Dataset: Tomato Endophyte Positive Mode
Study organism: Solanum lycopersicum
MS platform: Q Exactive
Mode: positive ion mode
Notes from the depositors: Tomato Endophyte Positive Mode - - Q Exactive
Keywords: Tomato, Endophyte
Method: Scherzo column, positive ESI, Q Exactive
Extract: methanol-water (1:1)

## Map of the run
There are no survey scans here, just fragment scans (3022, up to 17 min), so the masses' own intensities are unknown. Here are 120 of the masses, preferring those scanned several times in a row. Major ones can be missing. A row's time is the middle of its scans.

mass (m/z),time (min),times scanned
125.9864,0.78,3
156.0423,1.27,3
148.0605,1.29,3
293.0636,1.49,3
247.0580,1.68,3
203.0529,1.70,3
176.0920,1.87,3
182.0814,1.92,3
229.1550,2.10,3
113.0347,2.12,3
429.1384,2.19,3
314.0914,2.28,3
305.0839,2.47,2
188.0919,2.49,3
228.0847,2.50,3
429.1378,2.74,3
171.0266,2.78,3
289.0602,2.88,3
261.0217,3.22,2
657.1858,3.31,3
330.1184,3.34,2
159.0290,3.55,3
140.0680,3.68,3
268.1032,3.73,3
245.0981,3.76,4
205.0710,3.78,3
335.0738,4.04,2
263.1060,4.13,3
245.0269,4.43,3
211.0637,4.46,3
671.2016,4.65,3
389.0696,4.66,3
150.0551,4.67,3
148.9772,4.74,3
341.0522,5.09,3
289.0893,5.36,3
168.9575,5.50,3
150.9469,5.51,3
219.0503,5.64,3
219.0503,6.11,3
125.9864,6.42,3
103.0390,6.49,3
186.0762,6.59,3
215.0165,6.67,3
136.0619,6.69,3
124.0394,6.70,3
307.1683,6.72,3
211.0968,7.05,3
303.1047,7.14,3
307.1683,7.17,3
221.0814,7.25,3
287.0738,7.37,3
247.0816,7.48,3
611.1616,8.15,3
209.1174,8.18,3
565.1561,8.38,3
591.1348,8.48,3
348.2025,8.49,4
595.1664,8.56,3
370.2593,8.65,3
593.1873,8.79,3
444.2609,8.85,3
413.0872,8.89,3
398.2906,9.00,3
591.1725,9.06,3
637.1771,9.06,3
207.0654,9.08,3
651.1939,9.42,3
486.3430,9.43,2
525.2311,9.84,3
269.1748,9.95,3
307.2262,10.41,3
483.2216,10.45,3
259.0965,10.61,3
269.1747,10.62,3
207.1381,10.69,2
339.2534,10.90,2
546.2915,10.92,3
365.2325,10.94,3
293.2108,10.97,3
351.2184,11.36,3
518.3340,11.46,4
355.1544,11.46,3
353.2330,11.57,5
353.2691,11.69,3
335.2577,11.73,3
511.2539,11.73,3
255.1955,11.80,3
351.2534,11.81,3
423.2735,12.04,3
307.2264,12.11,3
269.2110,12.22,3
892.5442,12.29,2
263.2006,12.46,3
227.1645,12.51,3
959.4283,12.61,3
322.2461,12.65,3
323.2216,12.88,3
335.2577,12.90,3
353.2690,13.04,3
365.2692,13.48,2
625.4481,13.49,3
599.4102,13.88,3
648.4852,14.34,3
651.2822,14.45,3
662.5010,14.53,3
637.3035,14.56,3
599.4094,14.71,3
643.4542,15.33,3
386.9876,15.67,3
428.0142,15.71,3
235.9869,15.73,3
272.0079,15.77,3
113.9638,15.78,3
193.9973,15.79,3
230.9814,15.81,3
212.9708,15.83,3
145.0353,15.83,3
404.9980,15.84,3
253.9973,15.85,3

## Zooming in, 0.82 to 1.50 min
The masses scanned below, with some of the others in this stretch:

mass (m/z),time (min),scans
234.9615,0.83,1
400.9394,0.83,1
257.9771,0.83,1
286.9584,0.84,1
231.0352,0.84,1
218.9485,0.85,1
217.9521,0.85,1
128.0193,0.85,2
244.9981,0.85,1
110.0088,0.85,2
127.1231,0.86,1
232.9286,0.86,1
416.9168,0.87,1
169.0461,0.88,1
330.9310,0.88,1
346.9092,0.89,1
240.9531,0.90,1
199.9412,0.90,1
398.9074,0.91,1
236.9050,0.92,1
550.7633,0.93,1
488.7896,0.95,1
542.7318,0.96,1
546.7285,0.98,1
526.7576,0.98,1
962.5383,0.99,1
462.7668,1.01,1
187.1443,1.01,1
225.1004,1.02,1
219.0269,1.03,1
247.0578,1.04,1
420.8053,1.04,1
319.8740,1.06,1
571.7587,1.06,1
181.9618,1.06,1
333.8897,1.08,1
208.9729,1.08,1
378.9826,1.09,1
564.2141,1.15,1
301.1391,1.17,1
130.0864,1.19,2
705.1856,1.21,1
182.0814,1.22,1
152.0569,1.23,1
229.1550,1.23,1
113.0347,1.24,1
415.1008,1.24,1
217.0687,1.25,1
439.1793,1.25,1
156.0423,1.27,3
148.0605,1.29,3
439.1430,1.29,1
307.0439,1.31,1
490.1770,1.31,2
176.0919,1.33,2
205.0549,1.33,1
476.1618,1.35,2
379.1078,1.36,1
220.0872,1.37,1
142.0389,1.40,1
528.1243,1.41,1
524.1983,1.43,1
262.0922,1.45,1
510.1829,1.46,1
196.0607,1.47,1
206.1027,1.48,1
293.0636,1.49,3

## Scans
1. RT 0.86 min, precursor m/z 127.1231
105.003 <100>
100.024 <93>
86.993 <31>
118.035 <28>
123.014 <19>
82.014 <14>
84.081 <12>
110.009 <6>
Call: Best ion formula, uncertain: C7H15N2+. Another ion of the same compound would help confirm this. Much of the strong signal is not assigned to this ion.

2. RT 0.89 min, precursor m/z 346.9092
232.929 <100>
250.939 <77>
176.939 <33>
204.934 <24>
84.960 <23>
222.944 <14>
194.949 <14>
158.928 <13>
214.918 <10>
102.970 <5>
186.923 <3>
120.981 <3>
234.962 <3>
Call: Reads as inorganic or metal-containing ion.

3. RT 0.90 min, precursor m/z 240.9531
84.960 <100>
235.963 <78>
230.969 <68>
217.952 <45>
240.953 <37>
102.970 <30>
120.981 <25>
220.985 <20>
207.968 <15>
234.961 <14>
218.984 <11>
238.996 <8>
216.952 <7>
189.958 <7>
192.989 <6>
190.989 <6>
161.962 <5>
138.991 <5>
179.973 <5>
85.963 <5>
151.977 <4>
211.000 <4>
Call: Reads as inorganic or metal-containing ion.

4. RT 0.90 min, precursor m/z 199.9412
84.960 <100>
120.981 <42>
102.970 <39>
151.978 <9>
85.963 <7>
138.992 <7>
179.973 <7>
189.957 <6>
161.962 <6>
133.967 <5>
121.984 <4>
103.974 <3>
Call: Reads as inorganic or metal-containing ion.

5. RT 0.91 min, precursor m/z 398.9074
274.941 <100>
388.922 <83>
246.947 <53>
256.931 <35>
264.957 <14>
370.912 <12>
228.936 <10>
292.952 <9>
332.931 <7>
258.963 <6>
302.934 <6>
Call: Reads as inorganic or metal-containing ion.

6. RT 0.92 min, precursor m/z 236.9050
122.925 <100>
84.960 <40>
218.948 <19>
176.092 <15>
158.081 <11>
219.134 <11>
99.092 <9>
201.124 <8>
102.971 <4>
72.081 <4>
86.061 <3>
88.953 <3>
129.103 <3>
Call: Reads as inorganic or metal-containing ion. This scan alone may not settle the call.

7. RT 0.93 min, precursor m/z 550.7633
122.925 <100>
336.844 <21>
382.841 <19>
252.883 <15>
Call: Reads as inorganic or metal-containing ion.

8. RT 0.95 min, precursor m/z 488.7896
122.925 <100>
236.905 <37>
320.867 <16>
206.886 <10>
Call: Reads as inorganic or metal-containing ion.

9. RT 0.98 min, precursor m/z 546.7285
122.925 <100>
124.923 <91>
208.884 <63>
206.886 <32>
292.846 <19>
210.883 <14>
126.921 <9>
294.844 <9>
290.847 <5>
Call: Reads as inorganic or metal-containing ion.

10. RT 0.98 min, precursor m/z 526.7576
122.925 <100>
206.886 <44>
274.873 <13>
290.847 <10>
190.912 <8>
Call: Reads as inorganic or metal-containing ion.

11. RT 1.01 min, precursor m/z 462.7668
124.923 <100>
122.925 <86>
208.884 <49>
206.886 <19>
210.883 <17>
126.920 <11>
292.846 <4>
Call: Reads as inorganic or metal-containing ion.

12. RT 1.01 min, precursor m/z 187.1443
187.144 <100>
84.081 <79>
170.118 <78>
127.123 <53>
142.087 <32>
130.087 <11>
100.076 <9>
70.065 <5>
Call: C9H19N2O2+; most likely C9H18N2O2 as [M+H]+. No structure assigned.
Peaks:
  70.065 C4H8N+
  84.081 C5H10N+
  100.076 C5H10NO+
  127.123 C7H15N2+
  130.087 C6H12NO2+
  142.087 C7H12NO2+
  170.118 C9H16NO2+
  187.144 C9H19N2O2+ (precursor)
Structure candidates for C9H18N2O2 [M+H]+, most likely first:
  2-[1-(3-aminopropyl)pyrrolidin-2-yl]acetic acid, NCCCN1CCCC1CC(=O)O (44%)
  none of these (56%)

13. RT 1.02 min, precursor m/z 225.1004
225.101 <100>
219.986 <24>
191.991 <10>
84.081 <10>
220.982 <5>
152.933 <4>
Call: Appears at about the same time as scan 12, and the two masses fit one molecule, C9H18N2O2, as [M+H]+ there and [M+K]+ here. That would make the ion C9H18KN2O2+.

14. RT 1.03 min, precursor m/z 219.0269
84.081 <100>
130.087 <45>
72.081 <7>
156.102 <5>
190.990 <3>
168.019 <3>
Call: Unknown.

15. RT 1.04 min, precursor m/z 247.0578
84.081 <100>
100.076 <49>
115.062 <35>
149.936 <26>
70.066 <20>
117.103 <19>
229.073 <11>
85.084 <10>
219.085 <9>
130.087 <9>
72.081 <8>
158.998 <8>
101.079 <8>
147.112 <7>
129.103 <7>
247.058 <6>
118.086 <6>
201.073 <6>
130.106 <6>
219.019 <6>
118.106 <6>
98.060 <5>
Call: Small ions: 130.087 C6H12NO2+, 118.086 C5H12NO2+, 100.076 C5H10NO+, 84.081 C5H10N+, 72.081 C4H10N+, 70.066 C4H8N+. Commonly read as 84.081 (lysine or pipecolate immonium), 70.066 (proline immonium), though other structures fit.

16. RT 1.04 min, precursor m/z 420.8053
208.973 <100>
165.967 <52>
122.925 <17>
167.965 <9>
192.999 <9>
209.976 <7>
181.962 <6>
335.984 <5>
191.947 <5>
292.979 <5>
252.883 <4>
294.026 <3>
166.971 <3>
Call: Reads as inorganic or metal-containing ion.

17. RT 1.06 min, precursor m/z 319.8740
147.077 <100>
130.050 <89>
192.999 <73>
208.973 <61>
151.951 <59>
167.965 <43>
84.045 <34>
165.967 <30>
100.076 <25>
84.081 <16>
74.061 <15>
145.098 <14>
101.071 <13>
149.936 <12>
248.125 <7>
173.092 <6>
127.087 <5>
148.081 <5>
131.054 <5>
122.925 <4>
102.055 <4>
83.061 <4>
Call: Small ions: 101.071 C4H9N2O+, 100.076 C5H10NO+, 84.081 C5H10N+, 84.045 C4H6NO+, 74.061 C3H8NO+. Commonly read as 84.081 (lysine or pipecolate immonium), 84.045 (glutamate or glutamine fragment), though other structures fit.

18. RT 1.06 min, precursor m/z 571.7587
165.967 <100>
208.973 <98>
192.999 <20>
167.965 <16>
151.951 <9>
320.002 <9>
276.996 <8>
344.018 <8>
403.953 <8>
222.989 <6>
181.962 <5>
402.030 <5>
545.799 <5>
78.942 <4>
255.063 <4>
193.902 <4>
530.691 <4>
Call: Reads as inorganic or metal-containing ion.

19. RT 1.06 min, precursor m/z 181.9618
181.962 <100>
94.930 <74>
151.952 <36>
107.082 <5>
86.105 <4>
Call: Reads as inorganic or metal-containing ion. This scan alone may not settle the call.

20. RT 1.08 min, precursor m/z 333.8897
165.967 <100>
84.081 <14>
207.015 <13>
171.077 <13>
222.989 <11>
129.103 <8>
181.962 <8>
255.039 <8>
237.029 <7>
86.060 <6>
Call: Small ions: 129.103 C6H13N2O+, 86.060 C4H8NO+, 84.081 C5H10N+.

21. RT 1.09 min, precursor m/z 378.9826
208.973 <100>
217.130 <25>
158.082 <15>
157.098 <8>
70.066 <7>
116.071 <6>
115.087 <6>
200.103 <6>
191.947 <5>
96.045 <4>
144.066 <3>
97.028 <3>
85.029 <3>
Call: Reads as inorganic or metal-containing ion. This scan alone may not settle the call.

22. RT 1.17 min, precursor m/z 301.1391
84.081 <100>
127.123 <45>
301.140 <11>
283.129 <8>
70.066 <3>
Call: Best ion formula, uncertain: C13H21N2O6+.
Peaks:
  84.081 C5H10N+
  127.123 C7H15N2+
  283.129 C13H19N2O5+
  301.140 C13H21N2O6+ (precursor)

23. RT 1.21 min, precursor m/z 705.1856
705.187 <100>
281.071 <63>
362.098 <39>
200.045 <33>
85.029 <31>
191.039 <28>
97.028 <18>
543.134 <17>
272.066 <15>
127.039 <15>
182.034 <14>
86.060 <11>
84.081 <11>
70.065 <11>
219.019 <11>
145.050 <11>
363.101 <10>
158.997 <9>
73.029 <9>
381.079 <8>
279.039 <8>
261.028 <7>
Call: Best formula C28H31F3N4O14 as [M+H]+; not identified further.
Peaks:
  70.065 C4H8N+
  73.029 C3H5O2+
  84.081 C5H10N+
  85.029 C4H5O2+
  86.060 C4H8NO+
  97.028 C5H5O2+
  127.039 C6H7O3+
  145.050 C6H9O4+
  543.134 C22H22F3N4O9+
  705.187 C28H32F3N4O14+ (precursor)

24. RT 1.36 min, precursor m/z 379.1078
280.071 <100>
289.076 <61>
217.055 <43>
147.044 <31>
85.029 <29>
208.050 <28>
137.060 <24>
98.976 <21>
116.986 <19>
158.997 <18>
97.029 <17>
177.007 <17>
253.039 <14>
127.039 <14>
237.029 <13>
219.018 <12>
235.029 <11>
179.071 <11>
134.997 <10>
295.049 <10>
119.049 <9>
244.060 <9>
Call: Likely calcium adduct ion: CaC14H26NO6Cl+.

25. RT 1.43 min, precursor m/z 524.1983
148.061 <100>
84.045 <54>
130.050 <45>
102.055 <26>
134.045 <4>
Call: Level 4: C21H34NO14+.

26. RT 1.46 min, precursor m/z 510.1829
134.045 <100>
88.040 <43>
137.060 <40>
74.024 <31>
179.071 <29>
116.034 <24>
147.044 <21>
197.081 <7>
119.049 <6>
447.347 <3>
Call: Tentative formulas, best first: C20H32NO14+, score 0.86. Under C20H32NO14+: peaks explained: 197.081 C10H13O4+, 179.071 C10H11O3+, 147.044 C9H7O2+, 137.060 C8H9O2+, 119.049 C8H7O+.

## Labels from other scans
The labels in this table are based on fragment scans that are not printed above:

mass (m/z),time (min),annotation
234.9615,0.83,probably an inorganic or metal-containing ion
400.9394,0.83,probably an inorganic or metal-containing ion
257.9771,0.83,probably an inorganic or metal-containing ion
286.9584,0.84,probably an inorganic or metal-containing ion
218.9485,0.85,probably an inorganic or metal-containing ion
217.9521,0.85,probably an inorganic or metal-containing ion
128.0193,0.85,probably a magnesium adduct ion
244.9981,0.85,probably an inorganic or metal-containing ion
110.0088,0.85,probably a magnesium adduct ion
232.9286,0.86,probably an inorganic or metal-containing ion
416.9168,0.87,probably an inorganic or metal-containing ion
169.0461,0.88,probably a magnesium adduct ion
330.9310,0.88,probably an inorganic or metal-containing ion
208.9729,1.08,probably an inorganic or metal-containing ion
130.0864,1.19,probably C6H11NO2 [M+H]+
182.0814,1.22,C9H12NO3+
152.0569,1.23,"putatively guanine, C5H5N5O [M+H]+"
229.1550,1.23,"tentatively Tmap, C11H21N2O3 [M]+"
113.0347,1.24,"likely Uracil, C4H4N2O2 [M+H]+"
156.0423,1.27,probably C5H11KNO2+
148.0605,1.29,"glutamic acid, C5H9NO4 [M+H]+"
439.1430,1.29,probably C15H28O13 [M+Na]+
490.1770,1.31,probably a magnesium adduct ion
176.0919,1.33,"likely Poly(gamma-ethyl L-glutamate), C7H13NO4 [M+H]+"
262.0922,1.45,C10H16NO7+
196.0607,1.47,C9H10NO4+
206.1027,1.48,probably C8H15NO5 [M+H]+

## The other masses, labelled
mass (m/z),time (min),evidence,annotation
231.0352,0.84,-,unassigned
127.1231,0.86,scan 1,tentatively C7H15N2+ (the spectrum may be mixed)
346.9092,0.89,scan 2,probably an inorganic or metal-containing ion
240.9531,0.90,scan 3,probably an inorganic or metal-containing ion
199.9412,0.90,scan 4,probably an inorganic or metal-containing ion
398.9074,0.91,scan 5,probably an inorganic or metal-containing ion
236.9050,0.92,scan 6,probably an inorganic or metal-containing ion
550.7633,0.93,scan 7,probably an inorganic or metal-containing ion
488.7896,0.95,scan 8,probably an inorganic or metal-containing ion
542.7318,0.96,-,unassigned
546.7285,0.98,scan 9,probably an inorganic or metal-containing ion
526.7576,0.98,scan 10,probably an inorganic or metal-containing ion
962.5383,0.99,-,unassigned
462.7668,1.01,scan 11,probably an inorganic or metal-containing ion
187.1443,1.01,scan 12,probably C9H18N2O2 [M+H]+
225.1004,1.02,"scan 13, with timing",probably [M+K]+ of the molecule that gives 187.1443 (C9H18N2O2)
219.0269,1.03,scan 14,unassigned
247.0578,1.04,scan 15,unassigned
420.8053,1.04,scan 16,probably an inorganic or metal-containing ion
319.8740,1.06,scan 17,unassigned
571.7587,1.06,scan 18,probably an inorganic or metal-containing ion
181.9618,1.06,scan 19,probably an inorganic or metal-containing ion
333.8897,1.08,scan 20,unassigned
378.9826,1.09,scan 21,probably an inorganic or metal-containing ion
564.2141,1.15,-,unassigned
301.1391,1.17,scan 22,tentatively C13H21N2O6+
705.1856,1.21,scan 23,probably C28H31F3N4O14 [M+H]+
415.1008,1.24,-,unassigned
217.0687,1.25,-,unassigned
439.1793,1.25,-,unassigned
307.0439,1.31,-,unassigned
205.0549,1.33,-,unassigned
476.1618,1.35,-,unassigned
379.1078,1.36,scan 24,probably a calcium adduct ion
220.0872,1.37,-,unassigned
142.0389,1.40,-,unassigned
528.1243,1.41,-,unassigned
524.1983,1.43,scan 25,C21H34NO14+
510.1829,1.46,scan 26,unassigned
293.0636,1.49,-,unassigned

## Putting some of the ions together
- At 1.01 min, 2 masses probably come from one molecule, C9H18N2O2: 187.1443 [M+H]+ and 225.1004 [M+K]+.